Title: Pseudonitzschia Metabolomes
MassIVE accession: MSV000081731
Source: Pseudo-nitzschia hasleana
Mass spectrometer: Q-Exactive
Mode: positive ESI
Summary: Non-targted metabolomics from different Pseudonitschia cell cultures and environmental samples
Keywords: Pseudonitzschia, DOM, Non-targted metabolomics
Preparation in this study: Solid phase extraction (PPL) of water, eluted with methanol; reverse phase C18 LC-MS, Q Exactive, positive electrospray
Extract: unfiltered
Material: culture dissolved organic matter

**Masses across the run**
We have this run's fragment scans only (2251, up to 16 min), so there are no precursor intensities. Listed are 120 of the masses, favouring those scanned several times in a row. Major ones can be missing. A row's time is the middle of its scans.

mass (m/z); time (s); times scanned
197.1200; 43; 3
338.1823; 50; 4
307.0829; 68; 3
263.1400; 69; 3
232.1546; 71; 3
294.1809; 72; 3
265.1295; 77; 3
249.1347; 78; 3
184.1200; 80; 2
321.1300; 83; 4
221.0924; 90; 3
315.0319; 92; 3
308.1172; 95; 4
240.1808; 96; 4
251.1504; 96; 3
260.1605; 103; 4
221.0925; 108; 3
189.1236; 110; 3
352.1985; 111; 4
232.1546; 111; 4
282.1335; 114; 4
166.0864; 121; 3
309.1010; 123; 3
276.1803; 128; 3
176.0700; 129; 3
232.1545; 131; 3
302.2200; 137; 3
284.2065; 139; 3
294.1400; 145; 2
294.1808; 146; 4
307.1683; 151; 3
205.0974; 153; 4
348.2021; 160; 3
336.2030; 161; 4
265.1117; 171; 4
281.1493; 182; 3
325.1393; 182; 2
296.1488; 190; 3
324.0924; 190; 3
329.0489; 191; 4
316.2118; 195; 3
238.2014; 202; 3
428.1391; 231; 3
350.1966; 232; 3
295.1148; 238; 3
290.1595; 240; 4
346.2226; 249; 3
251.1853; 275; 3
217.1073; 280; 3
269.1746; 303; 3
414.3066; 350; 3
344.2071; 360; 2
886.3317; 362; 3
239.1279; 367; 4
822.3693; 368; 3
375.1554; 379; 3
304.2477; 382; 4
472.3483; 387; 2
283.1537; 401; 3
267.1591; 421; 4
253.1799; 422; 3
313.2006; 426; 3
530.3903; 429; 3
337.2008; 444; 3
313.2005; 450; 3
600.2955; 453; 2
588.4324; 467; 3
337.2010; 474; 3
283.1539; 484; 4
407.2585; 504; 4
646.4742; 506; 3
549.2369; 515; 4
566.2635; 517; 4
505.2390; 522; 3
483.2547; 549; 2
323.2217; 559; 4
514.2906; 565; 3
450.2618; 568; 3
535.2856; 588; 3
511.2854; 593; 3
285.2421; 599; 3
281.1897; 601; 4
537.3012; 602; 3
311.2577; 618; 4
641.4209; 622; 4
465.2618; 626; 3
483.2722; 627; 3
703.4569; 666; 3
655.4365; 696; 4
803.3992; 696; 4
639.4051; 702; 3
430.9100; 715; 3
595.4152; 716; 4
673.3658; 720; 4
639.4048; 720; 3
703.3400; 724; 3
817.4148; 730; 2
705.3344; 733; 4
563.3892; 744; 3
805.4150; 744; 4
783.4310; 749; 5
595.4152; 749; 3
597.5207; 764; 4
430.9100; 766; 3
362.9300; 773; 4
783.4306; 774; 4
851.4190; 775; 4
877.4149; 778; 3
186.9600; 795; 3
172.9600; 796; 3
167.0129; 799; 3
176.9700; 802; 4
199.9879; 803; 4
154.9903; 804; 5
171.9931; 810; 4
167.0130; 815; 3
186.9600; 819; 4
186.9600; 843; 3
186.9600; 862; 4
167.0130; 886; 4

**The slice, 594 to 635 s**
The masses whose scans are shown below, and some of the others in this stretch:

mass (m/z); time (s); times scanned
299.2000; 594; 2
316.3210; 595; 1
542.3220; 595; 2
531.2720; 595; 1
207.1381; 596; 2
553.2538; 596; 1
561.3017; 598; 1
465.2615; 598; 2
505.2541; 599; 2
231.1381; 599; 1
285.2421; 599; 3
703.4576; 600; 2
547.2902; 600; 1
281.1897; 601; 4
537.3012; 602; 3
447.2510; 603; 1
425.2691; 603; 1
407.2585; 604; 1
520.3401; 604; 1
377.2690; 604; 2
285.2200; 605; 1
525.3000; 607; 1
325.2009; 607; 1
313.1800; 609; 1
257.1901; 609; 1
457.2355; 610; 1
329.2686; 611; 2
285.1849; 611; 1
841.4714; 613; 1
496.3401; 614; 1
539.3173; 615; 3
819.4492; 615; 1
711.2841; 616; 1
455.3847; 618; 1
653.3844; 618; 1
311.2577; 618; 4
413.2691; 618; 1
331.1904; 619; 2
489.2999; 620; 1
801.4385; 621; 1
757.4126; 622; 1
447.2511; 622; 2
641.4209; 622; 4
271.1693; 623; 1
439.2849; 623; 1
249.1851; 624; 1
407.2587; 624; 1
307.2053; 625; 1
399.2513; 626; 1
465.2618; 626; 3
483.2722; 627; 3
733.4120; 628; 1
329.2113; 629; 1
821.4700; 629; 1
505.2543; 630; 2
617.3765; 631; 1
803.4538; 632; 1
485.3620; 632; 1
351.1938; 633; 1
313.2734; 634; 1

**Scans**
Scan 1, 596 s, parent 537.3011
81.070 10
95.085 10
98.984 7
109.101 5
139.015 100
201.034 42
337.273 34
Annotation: Low-mass fragments fit 95.085 C7H11+, 81.070 C6H9+. Formula candidates: C26H50O7PS+ 0.08. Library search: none.

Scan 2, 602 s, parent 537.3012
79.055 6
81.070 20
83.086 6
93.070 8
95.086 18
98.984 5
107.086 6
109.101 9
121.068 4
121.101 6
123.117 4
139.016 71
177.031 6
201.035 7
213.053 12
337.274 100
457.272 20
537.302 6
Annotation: Low-mass fragments fit 121.101 C9H13+, 109.101 C8H13+, 107.086 C8H11+, 95.086 C7H11+, 93.070 C7H9+, 83.086 C6H11+, 81.070 C6H9+, 79.055 C6H7+. Formula candidates: C26H50O7PS+ 0.08. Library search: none.

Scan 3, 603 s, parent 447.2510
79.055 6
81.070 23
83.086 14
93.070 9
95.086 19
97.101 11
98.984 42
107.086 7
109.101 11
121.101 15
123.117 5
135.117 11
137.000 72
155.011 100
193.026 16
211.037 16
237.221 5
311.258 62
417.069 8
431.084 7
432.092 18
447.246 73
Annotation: The ion is C27H36NaO4+. Another ion of the same compound would help confirm this. Estimated probability 0.96.
Annotated peaks: 79.055 = C6H7+; 81.070 = C6H9+; 83.086 = C6H11+; 93.070 = C7H9+; 95.086 = C7H11+; 97.101 = C7H13+; 107.086 = C8H11+; 109.101 = C8H13+; 121.101 = C9H13+; 123.117 = C9H15+; 135.117 = C10H15+; 193.026 = C11H6NaO2+; 211.037 = C11H8NaO3+; 237.221 = C16H29O+; 447.246 = C27H36NaO4+ precursor

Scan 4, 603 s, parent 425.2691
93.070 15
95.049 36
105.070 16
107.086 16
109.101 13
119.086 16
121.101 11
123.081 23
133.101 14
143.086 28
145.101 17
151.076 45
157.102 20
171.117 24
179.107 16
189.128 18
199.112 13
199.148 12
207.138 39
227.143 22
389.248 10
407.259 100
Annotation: The ion is C27H37O4+. Estimated probability 0.98.
Annotated peaks: 93.070 = C7H9+; 95.049 = C6H7O+; 105.070 = C8H9+; 107.086 = C8H11+; 109.101 = C8H13+; 119.086 = C9H11+; 121.101 = C9H13+; 123.081 = C8H11O+; 133.101 = C10H13+; 143.086 = C11H11+; 145.101 = C11H13+; 151.076 = C9H11O2+; 157.102 = C12H13+; 171.117 = C13H15+; 179.107 = C11H15O2+; 189.128 = C13H17O+; 199.112 = C14H15O+; 199.148 = C15H19+; 207.138 = C13H19O2+; 227.143 = C16H19O+; 389.248 = C27H33O2+ loss of 2 H2O; 407.259 = C27H35O3+ loss of H2O

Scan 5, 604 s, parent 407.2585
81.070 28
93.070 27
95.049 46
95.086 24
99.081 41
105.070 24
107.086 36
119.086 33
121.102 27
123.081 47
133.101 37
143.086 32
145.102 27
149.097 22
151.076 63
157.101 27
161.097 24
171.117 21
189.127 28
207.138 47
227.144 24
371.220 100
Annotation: The ion is C27H35O3+. Estimated probability 0.98.
Annotated peaks: 81.070 = C6H9+; 93.070 = C7H9+; 95.049 = C6H7O+; 95.086 = C7H11+; 99.081 = C6H11O+; 105.070 = C8H9+; 107.086 = C8H11+; 119.086 = C9H11+; 121.102 = C9H13+; 123.081 = C8H11O+; 133.101 = C10H13+; 143.086 = C11H11+; 145.102 = C11H13+; 149.097 = C10H13O+; 151.076 = C9H11O2+; 157.101 = C12H13+; 161.097 = C11H13O+; 171.117 = C13H15+; 189.127 = C13H17O+; 207.138 = C13H19O2+; 227.144 = C16H19O+

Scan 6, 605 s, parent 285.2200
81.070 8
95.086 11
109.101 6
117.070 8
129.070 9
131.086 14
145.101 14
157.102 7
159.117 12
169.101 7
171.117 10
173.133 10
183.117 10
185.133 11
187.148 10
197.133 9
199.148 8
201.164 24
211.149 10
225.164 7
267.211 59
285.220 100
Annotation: Low-mass fragments fit 173.133 C13H17+, 171.117 C13H15+, 169.101 C13H13+, 159.117 C12H15+, 157.102 C12H13+, 145.101 C11H13+, 131.086 C10H11+, 129.070 C10H9+, 117.070 C9H9+, 109.101 C8H13+, 95.086 C7H11+, 81.070 C6H9+. No formula scored well. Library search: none.

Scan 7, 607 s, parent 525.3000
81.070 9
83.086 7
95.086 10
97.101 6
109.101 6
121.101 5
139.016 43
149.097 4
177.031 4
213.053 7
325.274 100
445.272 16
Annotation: Low-mass fragments fit 121.101 C9H13+, 109.101 C8H13+, 97.101 C7H13+, 95.086 C7H11+, 83.086 C6H11+, 81.070 C6H9+. No formula scored well. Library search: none.

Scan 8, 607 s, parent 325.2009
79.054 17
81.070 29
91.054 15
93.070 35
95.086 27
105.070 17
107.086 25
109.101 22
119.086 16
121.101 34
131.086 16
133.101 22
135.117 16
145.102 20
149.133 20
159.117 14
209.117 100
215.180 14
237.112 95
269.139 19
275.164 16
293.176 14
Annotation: Likely formula C18H28O5 ([M+H]+, ion C18H29O5+). Estimated probability 0.83.
Annotated peaks: 79.054 = C6H7+; 81.070 = C6H9+; 91.054 = C7H7+; 93.070 = C7H9+; 95.086 = C7H11+; 105.070 = C8H9+; 107.086 = C8H11+; 109.101 = C8H13+; 119.086 = C9H11+; 121.101 = C9H13+; 131.086 = C10H11+; 133.101 = C10H13+; 135.117 = C10H15+; 145.102 = C11H13+; 149.133 = C11H17+; 159.117 = C12H15+; 209.117 = C12H17O3+; 215.180 = C16H23+; 237.112 = C13H17O4+ loss of C5H12O; 269.139 = C14H21O5+ loss of C4H8; 275.164 = C17H23O3+; 293.176 = C17H25O4+ loss of CH4O

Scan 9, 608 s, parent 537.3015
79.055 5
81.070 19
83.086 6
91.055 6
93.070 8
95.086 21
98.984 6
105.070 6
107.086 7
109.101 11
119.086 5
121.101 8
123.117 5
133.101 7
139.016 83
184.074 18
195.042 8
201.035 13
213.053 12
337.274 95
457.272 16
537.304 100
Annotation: Low-mass fragments fit 133.101 C10H13+, 123.117 C9H15+, 121.101 C9H13+, 119.086 C9H11+, 109.101 C8H13+, 107.086 C8H11+, 105.070 C8H9+, 95.086 C7H11+, 93.070 C7H9+, 91.055 C7H7+, 83.086 C6H11+, 81.070 C6H9+, 79.055 C6H7+. Formula candidates: C26H50O7PS+ 0.10. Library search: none.

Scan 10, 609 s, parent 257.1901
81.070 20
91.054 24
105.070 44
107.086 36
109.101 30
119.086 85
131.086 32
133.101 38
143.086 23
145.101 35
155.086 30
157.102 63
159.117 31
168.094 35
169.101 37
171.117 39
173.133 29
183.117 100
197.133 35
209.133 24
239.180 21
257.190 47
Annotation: The ion is C18H25O+. Estimated probability 1.00.
Annotated peaks: 81.070 = C6H9+; 91.054 = C7H7+; 105.070 = C8H9+; 107.086 = C8H11+; 109.101 = C8H13+; 119.086 = C9H11+; 131.086 = C10H11+; 133.101 = C10H13+; 143.086 = C11H11+; 145.101 = C11H13+; 155.086 = C12H11+; 157.102 = C12H13+; 159.117 = C12H15+ loss of C6H10O; 168.094 = C13H12+•; 169.101 = C13H13+ loss of C5H12O; 171.117 = C13H15+ loss of C5H10O; 173.133 = C13H17+ loss of C5H8O; 183.117 = C14H15+ loss of C4H10O; 197.133 = C15H17+ loss of C3H8O; 209.133 = C16H17+; 239.180 = C18H23+ loss of H2O; 257.190 = C18H25O+ precursor

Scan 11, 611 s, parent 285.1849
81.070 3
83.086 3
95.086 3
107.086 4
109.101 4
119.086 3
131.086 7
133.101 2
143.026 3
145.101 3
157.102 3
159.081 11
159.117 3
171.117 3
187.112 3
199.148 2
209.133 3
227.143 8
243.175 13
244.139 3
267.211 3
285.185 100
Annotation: The ion is C19H25O2+. Estimated probability 0.98.
Annotated peaks: 81.070 = C6H9+; 83.086 = C6H11+; 95.086 = C7H11+; 107.086 = C8H11+; 109.101 = C8H13+; 119.086 = C9H11+; 131.086 = C10H11+; 133.101 = C10H13+; 145.101 = C11H13+; 157.102 = C12H13+; 159.081 = C11H11O+; 159.117 = C12H15+; 171.117 = C13H15+; 187.112 = C13H15O+ loss of C6H10O; 199.148 = C15H19+ loss of C4H6O2; 209.133 = C16H17+ loss of C3H8O2; 227.143 = C16H19O+ loss of C3H6O; 243.175 = C17H23O+ loss of C2H2O; 285.185 = C19H25O2+ precursor

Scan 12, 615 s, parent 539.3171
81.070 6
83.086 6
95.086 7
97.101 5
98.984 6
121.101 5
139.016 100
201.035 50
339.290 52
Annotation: Best ion formula, uncertain: C26H52O7PS+. Estimated probability 0.61.
Annotated peaks: 81.070 = C6H9+; 83.086 = C6H11+; 95.086 = C7H11+; 97.101 = C7H13+; 98.984 = H4O4P+; 121.101 = C9H13+; 139.016 = C3H8O4P+; 339.290 = C21H39O3+

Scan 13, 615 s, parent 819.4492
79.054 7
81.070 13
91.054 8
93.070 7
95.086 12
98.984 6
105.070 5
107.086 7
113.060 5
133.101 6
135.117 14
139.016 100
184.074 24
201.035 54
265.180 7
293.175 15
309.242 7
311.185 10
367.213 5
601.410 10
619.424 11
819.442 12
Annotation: Low-mass fragments fit 135.117 C10H15+, 133.101 C10H13+, 107.086 C8H11+, 105.070 C8H9+, 95.086 C7H11+, 93.070 C7H9+, 91.054 C7H7+, 81.070 C6H9+, 79.054 C6H7+. No formula scored well. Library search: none.

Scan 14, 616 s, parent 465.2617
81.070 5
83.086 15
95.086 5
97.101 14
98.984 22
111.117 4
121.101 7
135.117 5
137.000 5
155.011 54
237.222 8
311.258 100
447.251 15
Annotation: Best ion formula, uncertain: C22H42O8P+. Estimated probability 0.81.
Annotated peaks: 81.070 = C6H9+; 83.086 = C6H11+; 95.086 = C7H11+; 97.101 = C7H13+; 98.984 = H4O4P+; 111.117 = C8H15+; 121.101 = C9H13+; 135.117 = C10H15+; 137.000 = C3H6O4P+; 155.011 = C3H8O5P+; 237.222 = C16H29O+; 311.258 = C19H35O3+; 447.251 = C22H40O7P+ loss of H2O

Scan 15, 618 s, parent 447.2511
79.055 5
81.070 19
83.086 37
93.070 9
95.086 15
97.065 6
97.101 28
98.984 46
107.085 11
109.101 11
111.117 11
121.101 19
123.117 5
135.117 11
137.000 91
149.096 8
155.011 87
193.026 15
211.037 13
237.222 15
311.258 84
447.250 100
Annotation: Best ion formula, uncertain: C22H40O7P+. Estimated probability 0.78.
Annotated peaks: 79.055 = C6H7+; 81.070 = C6H9+; 83.086 = C6H11+; 93.070 = C7H9+; 95.086 = C7H11+; 97.065 = C6H9O+; 97.101 = C7H13+; 98.984 = H4O4P+; 107.085 = C8H11+; 109.101 = C8H13+; 111.117 = C8H15+; 121.101 = C9H13+; 123.117 = C9H15+; 135.117 = C10H15+; 137.000 = C3H6O4P+; 149.096 = C10H13O+; 155.011 = C3H8O5P+; 193.026 = C6H10O5P+; 211.037 = C6H12O6P+; 237.222 = C16H29O+; 311.258 = C19H35O3+; 447.250 = C22H40O7P+ precursor

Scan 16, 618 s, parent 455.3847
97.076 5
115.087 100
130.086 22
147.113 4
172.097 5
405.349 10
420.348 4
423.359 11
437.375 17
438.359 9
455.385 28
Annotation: Likely formula C26H50N2O4 ([M+H]+, ion C26H51N2O4+). Estimated probability 0.96.
Annotated peaks: 97.076 = C5H9N2+; 115.087 = C5H11N2O+; 130.086 = C6H12NO2+; 147.113 = C6H15N2O2+; 172.097 = C8H14NO3+; 405.349 = C25H45N2O2+; 420.348 = C26H46NO3+ loss of H2O + NH3; 423.359 = C25H47N2O3+ loss of CH4O; 437.375 = C26H49N2O3+ loss of H2O; 438.359 = C26H48NO4+ loss of NH3; 455.385 = C26H51N2O4+ precursor

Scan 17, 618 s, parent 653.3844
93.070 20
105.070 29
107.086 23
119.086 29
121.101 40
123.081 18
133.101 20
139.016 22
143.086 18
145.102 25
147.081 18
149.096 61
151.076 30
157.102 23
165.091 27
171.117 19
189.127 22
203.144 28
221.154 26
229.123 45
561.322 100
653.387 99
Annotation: Formula candidates: C42H53O6+ 0.57. If right, neutral C42H52O6, [M+H]+. Under C42H53O6+: assigned ions: 561.322 C35H45O6+, 229.123 C15H17O2+, 221.154 C14H21O2+, 203.144 C14H19O+, 189.127 C13H17O+, 171.117 C13H15+, 165.091 C10H13O2+, 157.102 C12H13+, 151.076 C9H11O2+, 149.096 C10H13O+, 147.081 C10H11O+, 145.102 C11H13+, 143.086 C11H11+, 133.101 C10H13+, 123.081 C8H11O+, 121.101 C9H13+, 119.086 C9H11+, 107.086 C8H11+, 105.070 C8H9+, 93.070 C7H9+. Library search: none.

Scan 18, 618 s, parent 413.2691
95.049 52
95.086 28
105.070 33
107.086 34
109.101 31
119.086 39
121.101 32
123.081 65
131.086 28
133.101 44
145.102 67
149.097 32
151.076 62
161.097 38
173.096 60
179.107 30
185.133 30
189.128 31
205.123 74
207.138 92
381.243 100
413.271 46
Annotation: The ion is C26H37O4+. Estimated probability 0.98.
Annotated peaks: 95.049 = C6H7O+; 95.086 = C7H11+; 105.070 = C8H9+; 107.086 = C8H11+; 109.101 = C8H13+; 119.086 = C9H11+; 121.101 = C9H13+; 123.081 = C8H11O+; 131.086 = C10H11+; 133.101 = C10H13+; 145.102 = C11H13+; 149.097 = C10H13O+; 151.076 = C9H11O2+; 161.097 = C11H13O+; 173.096 = C12H13O+; 179.107 = C11H15O2+; 185.133 = C14H17+; 189.128 = C13H17O+; 205.123 = C13H17O2+; 207.138 = C13H19O2+; 381.243 = C25H33O3+ loss of CH4O; 413.271 = C26H37O4+ precursor

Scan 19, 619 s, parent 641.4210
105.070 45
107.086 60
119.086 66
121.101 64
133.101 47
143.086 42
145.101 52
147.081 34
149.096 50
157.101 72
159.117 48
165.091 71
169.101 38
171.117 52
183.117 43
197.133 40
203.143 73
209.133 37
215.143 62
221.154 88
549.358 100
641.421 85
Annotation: The ion is C42H57O5+. Estimated probability 0.95.
Possible structures for C42H58O6 [M+H-H2O]+ (probability): Fucoxanthin, CC(=O)OC1CC(C)(C)C(=C=CC(C)=CC=CC(C)=CC=CC=C(C)C=CC=C(C)C(=O)CC23OC2(C)CC(O)CC3(C)C)C(C)(O)C1: 0.23; other: 0.77
Annotated peaks: 105.070 = C8H9+; 107.086 = C8H11+; 119.086 = C9H11+; 121.101 = C9H13+; 133.101 = C10H13+; 143.086 = C11H11+; 145.101 = C11H13+; 147.081 = C10H11O+; 149.096 = C10H13O+; 157.101 = C12H13+; 159.117 = C12H15+; 165.091 = C10H13O2+; 169.101 = C13H13+; 171.117 = C13H15+; 183.117 = C14H15+; 197.133 = C15H17+; 203.143 = C14H19O+; 209.133 = C16H17+; 215.143 = C15H19O+; 221.154 = C14H21O2+; 549.358 = C35H49O5+ loss of C7H8; 641.421 = C42H57O5+ precursor

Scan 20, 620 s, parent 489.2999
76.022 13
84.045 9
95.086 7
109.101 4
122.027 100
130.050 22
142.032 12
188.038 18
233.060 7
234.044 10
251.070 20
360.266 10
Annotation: Likely formula C24H44N2O6S ([M+H]+, ion C24H45N2O6S+). Estimated probability 0.99.
Possible structures for C24H44N2O6S [M+H]+ (probability): CCCCCCCCCCCCCCCC(=O)NC(CCC(=O)NC(CS)C(=O)O)C(=O)O (in silico): 0.10; other: 0.90
Annotated peaks: 76.022 = C2H6NS+; 84.045 = C4H6NO+; 95.086 = C7H11+; 109.101 = C8H13+; 122.027 = C3H8NO2S+; 130.050 = C5H8NO3+; 142.032 = C6H8NOS+; 188.038 = C7H10NO3S+; 234.044 = C8H12NO5S+; 360.266 = C23H36O3+•

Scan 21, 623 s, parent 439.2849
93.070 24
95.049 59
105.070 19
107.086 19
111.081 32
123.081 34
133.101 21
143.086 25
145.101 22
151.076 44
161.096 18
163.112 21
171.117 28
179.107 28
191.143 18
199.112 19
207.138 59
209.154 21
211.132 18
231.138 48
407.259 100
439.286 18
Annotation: Best ion formula, uncertain: C28H39O4+. Estimated probability 0.81.
Annotated peaks: 93.070 = C7H9+; 95.049 = C6H7O+; 105.070 = C8H9+; 107.086 = C8H11+; 111.081 = C7H11O+; 123.081 = C8H11O+; 133.101 = C10H13+; 143.086 = C11H11+; 145.101 = C11H13+; 151.076 = C9H11O2+; 161.096 = C11H13O+; 163.112 = C11H15O+; 171.117 = C13H15+; 179.107 = C11H15O2+; 191.143 = C13H19O+; 199.112 = C14H15O+; 207.138 = C13H19O2+; 209.154 = C13H21O2+; 211.132 = C12H19O3+; 231.138 = C15H19O2+; 407.259 = C27H35O3+ loss of CH4O; 439.286 = C28H39O4+ precursor

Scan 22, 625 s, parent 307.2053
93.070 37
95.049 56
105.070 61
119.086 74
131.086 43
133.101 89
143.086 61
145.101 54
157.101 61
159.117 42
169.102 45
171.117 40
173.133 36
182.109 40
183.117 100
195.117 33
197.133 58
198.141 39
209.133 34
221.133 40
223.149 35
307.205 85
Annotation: Best ion formula, uncertain: C22H27O+. Estimated probability 0.81.
Annotated peaks: 93.070 = C7H9+; 95.049 = C6H7O+; 105.070 = C8H9+; 119.086 = C9H11+; 131.086 = C10H11+; 133.101 = C10H13+; 143.086 = C11H11+; 145.101 = C11H13+; 157.101 = C12H13+; 159.117 = C12H15+; 169.102 = C13H13+; 171.117 = C13H15+; 173.133 = C13H17+; 182.109 = C14H14+•; 183.117 = C14H15+; 195.117 = C15H15+; 197.133 = C15H17+; 198.141 = C15H18+•; 209.133 = C16H17+ loss of C6H10O; 221.133 = C17H17+ loss of C5H10O; 223.149 = C17H19+ loss of C5H8O; 307.205 = C22H27O+ precursor

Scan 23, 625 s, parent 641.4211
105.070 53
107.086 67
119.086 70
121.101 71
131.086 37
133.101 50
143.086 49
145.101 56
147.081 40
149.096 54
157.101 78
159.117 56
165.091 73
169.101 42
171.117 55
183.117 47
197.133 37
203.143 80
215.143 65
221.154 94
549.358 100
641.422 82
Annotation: The ion is C42H57O5+. Estimated probability 0.95.
Possible structures for C42H58O6 [M+H-H2O]+ (probability): Fucoxanthin, CC(=O)OC1CC(C)(C)C(=C=CC(C)=CC=CC(C)=CC=CC=C(C)C=CC=C(C)C(=O)CC23OC2(C)CC(O)CC3(C)C)C(C)(O)C1: 0.23; other: 0.77
Annotated peaks: 105.070 = C8H9+; 107.086 = C8H11+; 119.086 = C9H11+; 121.101 = C9H13+; 131.086 = C10H11+; 133.101 = C10H13+; 143.086 = C11H11+; 145.101 = C11H13+; 147.081 = C10H11O+; 149.096 = C10H13O+; 157.101 = C12H13+; 159.117 = C12H15+; 165.091 = C10H13O2+; 169.101 = C13H13+; 171.117 = C13H15+; 183.117 = C14H15+; 197.133 = C15H17+; 203.143 = C14H19O+; 215.143 = C15H19O+; 221.154 = C14H21O2+; 549.358 = C35H49O5+ loss of C7H8; 641.422 = C42H57O5+ precursor

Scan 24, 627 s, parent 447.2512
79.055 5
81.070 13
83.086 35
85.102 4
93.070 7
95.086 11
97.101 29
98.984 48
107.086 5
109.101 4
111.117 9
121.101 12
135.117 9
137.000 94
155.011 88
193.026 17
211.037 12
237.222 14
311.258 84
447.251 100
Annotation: Best ion formula, uncertain: C22H40O7P+. Estimated probability 0.78. Likely class: Glycerophospholipids.
Annotated peaks: 79.055 = C6H7+; 81.070 = C6H9+; 83.086 = C6H11+; 85.102 = C6H13+; 93.070 = C7H9+; 95.086 = C7H11+; 97.101 = C7H13+; 98.984 = H4O4P+; 107.086 = C8H11+; 109.101 = C8H13+; 111.117 = C8H15+; 121.101 = C9H13+; 135.117 = C10H15+; 137.000 = C3H6O4P+; 155.011 = C3H8O5P+; 193.026 = C6H10O5P+; 211.037 = C6H12O6P+; 237.222 = C16H29O+; 311.258 = C19H35O3+; 447.251 = C22H40O7P+ precursor

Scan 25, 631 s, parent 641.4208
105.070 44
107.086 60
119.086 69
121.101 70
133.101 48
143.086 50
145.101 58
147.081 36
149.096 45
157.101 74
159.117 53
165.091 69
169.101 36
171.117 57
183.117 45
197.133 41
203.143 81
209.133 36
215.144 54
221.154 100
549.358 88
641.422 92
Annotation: The ion is C42H57O5+. Estimated probability 0.95.
Possible structures for C42H58O6 [M+H-H2O]+ (probability): Fucoxanthin, CC(=O)OC1CC(C)(C)C(=C=CC(C)=CC=CC(C)=CC=CC=C(C)C=CC=C(C)C(=O)CC23OC2(C)CC(O)CC3(C)C)C(C)(O)C1: 0.23; other: 0.77
Annotated peaks: 105.070 = C8H9+; 107.086 = C8H11+; 119.086 = C9H11+; 121.101 = C9H13+; 133.101 = C10H13+; 143.086 = C11H11+; 145.101 = C11H13+; 147.081 = C10H11O+; 149.096 = C10H13O+; 157.101 = C12H13+; 159.117 = C12H15+; 165.091 = C10H13O2+; 169.101 = C13H13+; 171.117 = C13H15+; 183.117 = C14H15+; 197.133 = C15H17+; 203.143 = C14H19O+; 209.133 = C16H17+; 215.144 = C15H19O+; 221.154 = C14H21O2+; 549.358 = C35H49O5+ loss of C7H8; 641.422 = C42H57O5+ precursor

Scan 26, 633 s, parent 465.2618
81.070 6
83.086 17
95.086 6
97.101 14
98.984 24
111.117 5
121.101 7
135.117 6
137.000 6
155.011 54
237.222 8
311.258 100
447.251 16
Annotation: Best ion formula, uncertain: C22H42O8P+. Estimated probability 0.81.
Annotated peaks: 81.070 = C6H9+; 83.086 = C6H11+; 95.086 = C7H11+; 97.101 = C7H13+; 98.984 = H4O4P+; 111.117 = C8H15+; 121.101 = C9H13+; 135.117 = C10H15+; 137.000 = C3H6O4P+; 155.011 = C3H8O5P+; 237.222 = C16H29O+; 311.258 = C19H35O3+; 447.251 = C22H40O7P+ loss of H2O

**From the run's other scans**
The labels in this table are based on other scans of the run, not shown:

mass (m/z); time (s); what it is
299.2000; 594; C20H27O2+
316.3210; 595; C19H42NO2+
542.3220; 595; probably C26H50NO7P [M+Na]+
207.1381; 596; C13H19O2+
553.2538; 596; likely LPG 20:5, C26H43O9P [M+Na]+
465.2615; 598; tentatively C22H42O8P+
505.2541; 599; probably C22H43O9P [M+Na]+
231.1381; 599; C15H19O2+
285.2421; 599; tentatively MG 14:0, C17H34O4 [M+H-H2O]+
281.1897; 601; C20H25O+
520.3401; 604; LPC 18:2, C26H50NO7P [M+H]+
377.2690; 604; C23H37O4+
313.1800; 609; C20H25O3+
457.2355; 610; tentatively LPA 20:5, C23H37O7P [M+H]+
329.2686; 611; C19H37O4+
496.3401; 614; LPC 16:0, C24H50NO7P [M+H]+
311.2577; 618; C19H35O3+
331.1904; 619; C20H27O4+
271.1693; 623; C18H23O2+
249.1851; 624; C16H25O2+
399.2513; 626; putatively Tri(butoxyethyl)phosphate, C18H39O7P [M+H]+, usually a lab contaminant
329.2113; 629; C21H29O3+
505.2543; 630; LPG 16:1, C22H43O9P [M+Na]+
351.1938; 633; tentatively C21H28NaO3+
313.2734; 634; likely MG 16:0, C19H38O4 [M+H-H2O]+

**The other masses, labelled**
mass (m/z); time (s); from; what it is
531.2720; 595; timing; probably [M+H]+ of the molecule that gives 553.2538 (likely LPG 20:5)
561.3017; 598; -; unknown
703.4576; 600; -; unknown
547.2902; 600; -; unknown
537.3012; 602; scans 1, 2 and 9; unknown
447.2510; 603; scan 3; probably C27H36NaO4+
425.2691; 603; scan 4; C27H37O4+
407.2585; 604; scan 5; C27H35O3+
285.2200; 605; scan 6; unknown
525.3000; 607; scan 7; unknown
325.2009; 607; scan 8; probably C18H28O5 [M+H]+
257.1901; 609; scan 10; C18H25O+
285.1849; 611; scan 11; C19H25O2+
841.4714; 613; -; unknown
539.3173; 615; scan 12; tentatively C26H52O7PS+
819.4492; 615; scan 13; unknown
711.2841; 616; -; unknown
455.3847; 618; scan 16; probably C26H50N2O4 [M+H]+
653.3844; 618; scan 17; unknown
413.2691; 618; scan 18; C26H37O4+
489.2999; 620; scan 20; probably C24H44N2O6S [M+H]+
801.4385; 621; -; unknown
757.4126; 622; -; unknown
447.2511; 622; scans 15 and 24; tentatively C22H40O7P+
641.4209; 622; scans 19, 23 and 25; C42H57O5+
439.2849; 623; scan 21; tentatively C28H39O4+
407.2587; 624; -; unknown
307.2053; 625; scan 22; tentatively C22H27O+
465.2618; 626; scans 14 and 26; tentatively C22H42O8P+
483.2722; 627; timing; probably [M+H]+ of the molecule that gives 505.2543 (LPG 16:1)
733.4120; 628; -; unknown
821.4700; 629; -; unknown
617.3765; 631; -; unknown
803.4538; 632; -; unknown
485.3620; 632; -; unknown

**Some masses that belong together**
- At 596 s, 2 masses probably come from one molecule, likely LPG 20:5 (C26H43O9P): 553.2538 [M+Na]+ and 531.2720 [M+H]+.
- At 630 s, 2 masses probably come from one molecule, LPG 16:1 (C22H43O9P): 505.2543 [M+Na]+ and 483.2722 [M+H]+.